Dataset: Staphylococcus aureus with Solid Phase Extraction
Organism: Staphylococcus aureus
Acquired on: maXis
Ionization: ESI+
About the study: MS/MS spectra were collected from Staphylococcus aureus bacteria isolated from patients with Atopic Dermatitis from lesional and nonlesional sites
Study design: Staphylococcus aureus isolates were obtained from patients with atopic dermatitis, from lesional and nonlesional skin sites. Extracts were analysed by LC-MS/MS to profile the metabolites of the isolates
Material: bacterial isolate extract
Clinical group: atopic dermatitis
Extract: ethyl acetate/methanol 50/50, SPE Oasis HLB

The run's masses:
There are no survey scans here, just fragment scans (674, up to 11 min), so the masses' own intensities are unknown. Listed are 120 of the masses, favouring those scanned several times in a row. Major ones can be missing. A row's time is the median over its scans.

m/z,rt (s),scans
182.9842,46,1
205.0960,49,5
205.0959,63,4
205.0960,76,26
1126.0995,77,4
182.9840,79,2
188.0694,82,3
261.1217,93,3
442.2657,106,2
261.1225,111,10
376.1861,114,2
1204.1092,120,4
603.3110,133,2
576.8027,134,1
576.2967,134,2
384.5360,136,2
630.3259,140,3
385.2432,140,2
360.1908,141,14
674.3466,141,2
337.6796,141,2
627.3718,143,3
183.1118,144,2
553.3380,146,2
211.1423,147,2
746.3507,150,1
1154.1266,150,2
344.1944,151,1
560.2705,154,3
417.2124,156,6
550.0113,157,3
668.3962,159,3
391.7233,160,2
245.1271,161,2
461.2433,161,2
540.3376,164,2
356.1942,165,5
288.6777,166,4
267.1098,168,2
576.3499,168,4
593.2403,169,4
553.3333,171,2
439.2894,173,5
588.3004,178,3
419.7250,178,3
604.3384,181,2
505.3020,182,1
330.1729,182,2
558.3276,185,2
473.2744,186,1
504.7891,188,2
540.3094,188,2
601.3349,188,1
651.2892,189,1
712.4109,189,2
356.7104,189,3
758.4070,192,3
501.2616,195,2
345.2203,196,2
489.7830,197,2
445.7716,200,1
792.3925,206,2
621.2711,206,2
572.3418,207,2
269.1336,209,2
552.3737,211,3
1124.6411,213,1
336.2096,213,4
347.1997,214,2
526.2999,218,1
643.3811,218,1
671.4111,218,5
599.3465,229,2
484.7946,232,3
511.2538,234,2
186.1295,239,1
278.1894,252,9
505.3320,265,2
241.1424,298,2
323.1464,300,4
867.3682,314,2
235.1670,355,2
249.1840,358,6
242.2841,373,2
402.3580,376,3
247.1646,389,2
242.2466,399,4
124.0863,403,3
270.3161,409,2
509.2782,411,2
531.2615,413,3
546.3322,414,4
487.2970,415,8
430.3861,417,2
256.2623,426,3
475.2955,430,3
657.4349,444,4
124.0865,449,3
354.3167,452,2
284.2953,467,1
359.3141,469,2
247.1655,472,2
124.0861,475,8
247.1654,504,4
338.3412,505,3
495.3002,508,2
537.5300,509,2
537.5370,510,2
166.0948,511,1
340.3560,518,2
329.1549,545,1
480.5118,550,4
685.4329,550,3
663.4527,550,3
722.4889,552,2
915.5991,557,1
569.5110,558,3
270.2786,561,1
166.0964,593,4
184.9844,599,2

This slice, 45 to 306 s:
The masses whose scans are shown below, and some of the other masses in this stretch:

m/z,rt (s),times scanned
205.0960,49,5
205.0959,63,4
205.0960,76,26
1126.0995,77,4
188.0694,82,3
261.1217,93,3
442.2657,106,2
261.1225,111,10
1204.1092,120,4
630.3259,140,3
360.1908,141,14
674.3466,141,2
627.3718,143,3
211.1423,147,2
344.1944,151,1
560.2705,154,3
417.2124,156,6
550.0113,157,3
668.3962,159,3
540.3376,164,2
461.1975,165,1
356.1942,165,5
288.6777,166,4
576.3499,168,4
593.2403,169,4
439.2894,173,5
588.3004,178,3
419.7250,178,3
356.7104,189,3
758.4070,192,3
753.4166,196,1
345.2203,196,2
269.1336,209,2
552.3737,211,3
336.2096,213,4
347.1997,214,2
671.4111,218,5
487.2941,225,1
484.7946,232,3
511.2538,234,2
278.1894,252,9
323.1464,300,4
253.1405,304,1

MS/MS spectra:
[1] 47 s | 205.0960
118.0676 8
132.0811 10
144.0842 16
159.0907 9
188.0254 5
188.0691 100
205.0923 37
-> [M+H]+, C11H12N2O2, NC(Cc1c[nH]c2ccccc12)C(=O)O, Tryptophan [level 2]. Belongs to Organoheterocyclic compounds / Indoles and derivatives.
Peak assignments:
  132.0811 C9H10N+ (loss of C2H3NO2)
  159.0907 C10H11N2+ tryptophan immonium
  188.0691 C11H10NO2+ (loss of NH3)

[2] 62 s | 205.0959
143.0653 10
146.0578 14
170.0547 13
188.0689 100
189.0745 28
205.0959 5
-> C11H12N2O2, seen as [M+H]+; assigned to Tryptophan, NC(Cc1c[nH]c2ccccc12)C(=O)O. Likely class: Indoles and derivatives.
Structure candidates for C11H12N2O2 [M+H]+, most likely first:
  Tryptophan, NC(Cc1c[nH]c2ccccc12)C(=O)O 95%
  other 5%
Peak assignments:
  146.0578 C9H8NO+ (loss of C2H5NO)
  188.0689 C11H10NO2+ (loss of NH3)
  205.0959 precursor

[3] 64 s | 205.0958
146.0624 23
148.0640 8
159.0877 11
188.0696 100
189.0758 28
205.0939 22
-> Ion formula C11H13N2O2+; adduct and structure open.
Peak assignments:
  188.0696 C11H10NO2+ (loss of NH3)

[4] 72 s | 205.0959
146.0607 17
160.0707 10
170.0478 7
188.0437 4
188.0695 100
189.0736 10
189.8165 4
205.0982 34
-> C11H12N2O2, seen as [M+H]+; assigned to Tryptophan, NC(Cc1c[nH]c2ccccc12)C(=O)O. Likely class: Indoles and derivatives.
Structure candidates for C11H12N2O2 [M+H]+, most likely first:
  Tryptophan, NC(Cc1c[nH]c2ccccc12)C(=O)O 95%
  other 5%
Peak assignments:
  146.0607 C9H8NO+ (loss of C2H5NO)
  188.0695 C11H10NO2+ (loss of NH3)
  205.0982 precursor

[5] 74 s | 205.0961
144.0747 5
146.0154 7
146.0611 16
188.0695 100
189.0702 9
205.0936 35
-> C11H12N2O2, seen as [M+H]+; assigned to Tryptophan, NC(Cc1c[nH]c2ccccc12)C(=O)O. Likely class: Indoles and derivatives.
Structure candidates for C11H12N2O2 [M+H]+, most likely first:
  Tryptophan, NC(Cc1c[nH]c2ccccc12)C(=O)O 96%
  other 4%
Peak assignments:
  146.0611 C9H8NO+ (loss of C2H5NO)
  188.0695 C11H10NO2+ (loss of NH3)

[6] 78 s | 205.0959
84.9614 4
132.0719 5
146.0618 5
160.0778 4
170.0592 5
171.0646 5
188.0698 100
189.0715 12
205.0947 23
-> C11H12N2O2, seen as [M+H]+; assigned to Tryptophan, NC(Cc1c[nH]c2ccccc12)C(=O)O. Likely class: Indoles and derivatives.
Structure candidates for C11H12N2O2 [M+H]+, most likely first:
  Tryptophan, NC(Cc1c[nH]c2ccccc12)C(=O)O 94%
  other 6%
Peak assignments:
  170.0592 C11H8NO+ (loss of H2O + NH3)
  188.0698 C11H10NO2+ (loss of NH3)
  205.0947 precursor

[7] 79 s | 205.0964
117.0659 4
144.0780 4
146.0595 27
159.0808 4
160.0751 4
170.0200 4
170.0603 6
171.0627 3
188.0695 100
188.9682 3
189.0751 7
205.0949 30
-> Ion formula C11H13N2O2+; adduct and structure open. Likely class: Indoles and derivatives.
Peak assignments:
  146.0595 C9H8NO+ (loss of C2H5NO)
  170.0603 C11H8NO+ (loss of H2O + NH3)
  188.0695 C11H10NO2+ (loss of NH3)
  205.0949 precursor

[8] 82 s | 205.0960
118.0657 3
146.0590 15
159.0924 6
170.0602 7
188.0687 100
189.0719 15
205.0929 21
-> [M+H]+ of Tryptophan (C11H12N2O2); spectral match. c1ccc2[nH]cc(CC(N)C(=O)O)c2c1 Ambiguous: O=C(O)CNCc1c[nH]c2ccccc12 fits too.
Peak assignments:
  118.0657 C8H8N+ (loss of C3H5NO2)
  146.0590 C9H8NO+ (loss of C2H5NO)
  159.0924 C10H11N2+ (loss of CH2O2)
  170.0602 C11H8NO+ (loss of H2O + NH3)
  188.0687 C11H10NO2+ (loss of NH3)

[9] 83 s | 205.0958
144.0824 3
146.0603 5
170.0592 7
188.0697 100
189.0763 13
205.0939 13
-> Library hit: Tryptophan; C11H12N2O2; [M+H]+; NC(Cc1c[nH]c2ccccc12)C(=O)O. The isomer O=C(O)CNCc1c[nH]c2ccccc12 fits about as well. Compound class: Indoles and derivatives.
Peak assignments:
  146.0603 C9H8NO+ (loss of C2H5NO)
  170.0592 C11H8NO+ (loss of H2O + NH3)
  188.0697 C11H10NO2+ (loss of NH3)

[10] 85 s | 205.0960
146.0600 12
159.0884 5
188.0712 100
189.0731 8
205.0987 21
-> Level 2: Tryptophan | C11H12N2O2 | [M+H]+ | NC(Cc1c[nH]c2ccccc12)C(=O)O Alternative with the same formula: O=C(O)CNCc1c[nH]c2ccccc12. Class: Organoheterocyclic compounds > Indoles and derivatives.
Peak assignments:
  146.0600 C9H8NO+ (loss of C2H5NO)
  188.0712 C11H10NO2+ (loss of NH3)
  205.0987 precursor

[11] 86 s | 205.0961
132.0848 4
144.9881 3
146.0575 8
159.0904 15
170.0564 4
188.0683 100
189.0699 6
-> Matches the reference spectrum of Tryptophan. Formula C11H12N2O2, ion [M+H]+, structure OC(=O)C(N)Cc1c[nH]c2ccccc12. Ambiguous: O=C(O)CNCc1c[nH]c2ccccc12 fits too. Compound class: Organoheterocyclic compounds / Indoles and derivatives.
Peak assignments:
  159.0904 C10H11N2+ (loss of CH2O2)
  188.0683 C11H10NO2+ (loss of NH3)

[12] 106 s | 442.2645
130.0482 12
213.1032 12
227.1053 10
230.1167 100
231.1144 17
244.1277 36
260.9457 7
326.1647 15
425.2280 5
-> Likely formula C20H35N5O6 ([M+H]+, ion C20H36N5O6+).
Structure candidates for C20H35N5O6 [M+H]+, most likely first:
  CCC(C)C(N)C(=O)NC(C(=O)N1CCCC1C(=O)NC(CC(N)=O)C(=O)O)C(C)C (in silico) 8%
  CC(C)CC(N)C(=O)NC(C(=O)N1CCCC1C(=O)NC(CC(N)=O)C(=O)O)C(C)C (in silico) 4%
  other 88%
Peak assignments:
  213.1032 C13H13N2O+
  227.1053 C15H15O2+
  230.1167 C14H16NO2+
  244.1277 C10H18N3O4+

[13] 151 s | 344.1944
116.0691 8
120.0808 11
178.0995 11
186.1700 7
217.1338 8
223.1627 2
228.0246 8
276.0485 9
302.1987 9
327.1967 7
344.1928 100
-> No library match. Candidate ion formulas, none certain: C19H26N3O3+ 0.14. Low-mass fragments fit 120.0808 C8H10N+, 116.0691 C5H10NO2+. Commonly read as 120.0808 (phenylalanine immonium), though other structures fit.

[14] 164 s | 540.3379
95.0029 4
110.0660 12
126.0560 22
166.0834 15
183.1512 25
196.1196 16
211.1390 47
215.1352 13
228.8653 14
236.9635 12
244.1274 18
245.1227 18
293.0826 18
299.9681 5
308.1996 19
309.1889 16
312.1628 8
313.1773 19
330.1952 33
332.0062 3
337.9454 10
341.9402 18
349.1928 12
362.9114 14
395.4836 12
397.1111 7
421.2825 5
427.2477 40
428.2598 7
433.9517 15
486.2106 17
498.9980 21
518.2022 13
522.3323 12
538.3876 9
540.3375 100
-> Ion formula probably C26H46N5O7+.
Structure candidates for C26H45N5O7 [M+H]+, most likely first:
  CCC(C)C(N)C(=O)N1CCCC1C(=O)N1CCCC1C(=O)NC(CC(C)C)C(=O)NC(C(=O)O)C(C)O 21%
  CCC(C)C(N)C(=O)N1CCCC1C(=O)N1CCCC1C(=O)NC(C(=O)NC(C(=O)O)C(C)O)C(C)CC (in silico) 3%
  other 76%
Peak assignments:
  126.0560 C6H8NO2+
  196.1196 C8H14N5O+
  211.1390 C6H19N4O4+
  244.1274 C10H18N3O4+
  245.1227 C9H17N4O4+
  313.1773 C15H25N2O5+
  330.1952 C10H28N5O7+
  349.1928 C15H29N2O7+
  522.3323 C26H44N5O6+ (loss of H2O)
  540.3375 precursor

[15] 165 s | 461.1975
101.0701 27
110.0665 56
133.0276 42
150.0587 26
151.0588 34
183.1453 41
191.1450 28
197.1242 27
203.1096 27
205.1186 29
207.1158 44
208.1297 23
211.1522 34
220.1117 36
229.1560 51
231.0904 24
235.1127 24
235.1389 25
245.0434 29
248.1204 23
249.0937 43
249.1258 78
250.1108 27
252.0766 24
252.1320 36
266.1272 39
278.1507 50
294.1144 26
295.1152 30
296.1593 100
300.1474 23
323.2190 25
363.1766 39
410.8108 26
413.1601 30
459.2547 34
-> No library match. No confident formula. Low-mass fragments fit 101.0701 C4H9N2O+.

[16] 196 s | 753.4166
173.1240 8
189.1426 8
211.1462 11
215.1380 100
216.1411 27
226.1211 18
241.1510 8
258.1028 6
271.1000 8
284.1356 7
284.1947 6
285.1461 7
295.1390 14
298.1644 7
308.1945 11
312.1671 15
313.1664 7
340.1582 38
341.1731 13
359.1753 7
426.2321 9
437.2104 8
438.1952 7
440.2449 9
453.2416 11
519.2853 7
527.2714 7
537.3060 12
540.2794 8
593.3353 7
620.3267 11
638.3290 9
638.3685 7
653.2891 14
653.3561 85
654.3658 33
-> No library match. No confident formula.

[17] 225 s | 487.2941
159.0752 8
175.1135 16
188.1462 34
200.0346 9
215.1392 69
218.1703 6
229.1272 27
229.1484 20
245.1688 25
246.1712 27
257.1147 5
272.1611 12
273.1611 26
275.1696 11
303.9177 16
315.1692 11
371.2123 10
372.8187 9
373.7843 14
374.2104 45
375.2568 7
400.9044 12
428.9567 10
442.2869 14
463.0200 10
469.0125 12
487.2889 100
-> Likely formula C26H38N4O5 ([M+H]+, ion C26H39N4O5+). A better scan would help confirm this.
Peak assignments:
  159.0752 C6H11N2O3+
  200.0346 C11H6NO3+
  215.1392 C10H19N2O3+
  229.1272 C9H17N4O3+
  273.1611 C16H21N2O2+
  275.1696 C11H23N4O4+
  315.1692 C18H23N2O3+
  371.2123 C25H27N2O+
  374.2104 C25H28NO2+
  487.2889 precursor

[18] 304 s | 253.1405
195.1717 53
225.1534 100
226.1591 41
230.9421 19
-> Ion formula probably C14H21O4+. A better scan would help confirm this.

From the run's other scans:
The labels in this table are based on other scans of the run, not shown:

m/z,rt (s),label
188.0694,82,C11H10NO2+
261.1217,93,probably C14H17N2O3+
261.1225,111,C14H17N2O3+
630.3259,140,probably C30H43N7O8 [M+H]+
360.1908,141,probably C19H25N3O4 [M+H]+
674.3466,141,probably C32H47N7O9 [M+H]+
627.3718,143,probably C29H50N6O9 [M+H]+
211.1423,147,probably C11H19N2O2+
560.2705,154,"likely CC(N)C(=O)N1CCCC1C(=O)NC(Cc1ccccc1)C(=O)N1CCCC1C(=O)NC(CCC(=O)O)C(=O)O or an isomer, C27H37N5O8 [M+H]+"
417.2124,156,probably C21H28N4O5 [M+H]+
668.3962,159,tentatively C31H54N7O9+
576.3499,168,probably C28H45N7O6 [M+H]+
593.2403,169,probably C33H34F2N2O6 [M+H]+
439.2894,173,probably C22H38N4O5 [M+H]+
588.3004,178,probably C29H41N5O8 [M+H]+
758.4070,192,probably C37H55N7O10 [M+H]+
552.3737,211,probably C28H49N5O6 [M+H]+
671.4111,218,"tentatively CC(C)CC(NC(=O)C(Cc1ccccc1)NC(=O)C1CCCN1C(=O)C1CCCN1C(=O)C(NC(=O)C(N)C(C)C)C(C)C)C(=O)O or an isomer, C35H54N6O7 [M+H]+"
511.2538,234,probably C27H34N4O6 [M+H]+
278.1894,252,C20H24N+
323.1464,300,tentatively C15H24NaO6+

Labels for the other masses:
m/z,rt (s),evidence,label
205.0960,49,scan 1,"putatively Tryptophan, C11H12N2O2 [M+H]+"
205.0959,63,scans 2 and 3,"Tryptophan, C11H12N2O2 [M+H]+"
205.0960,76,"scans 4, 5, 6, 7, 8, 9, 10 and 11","Tryptophan, C11H12N2O2 [M+H]+"
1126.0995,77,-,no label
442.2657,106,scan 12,probably C20H35N5O6 [M+H]+
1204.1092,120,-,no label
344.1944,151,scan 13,no label
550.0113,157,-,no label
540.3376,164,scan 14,tentatively C26H46N5O7+
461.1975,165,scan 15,no label
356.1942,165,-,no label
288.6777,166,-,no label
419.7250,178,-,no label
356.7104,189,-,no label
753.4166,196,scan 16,no label
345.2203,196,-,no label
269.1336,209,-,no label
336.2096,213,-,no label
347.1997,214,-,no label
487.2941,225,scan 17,probably C26H38N4O5 [M+H]+
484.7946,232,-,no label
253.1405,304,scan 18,tentatively C14H21O4+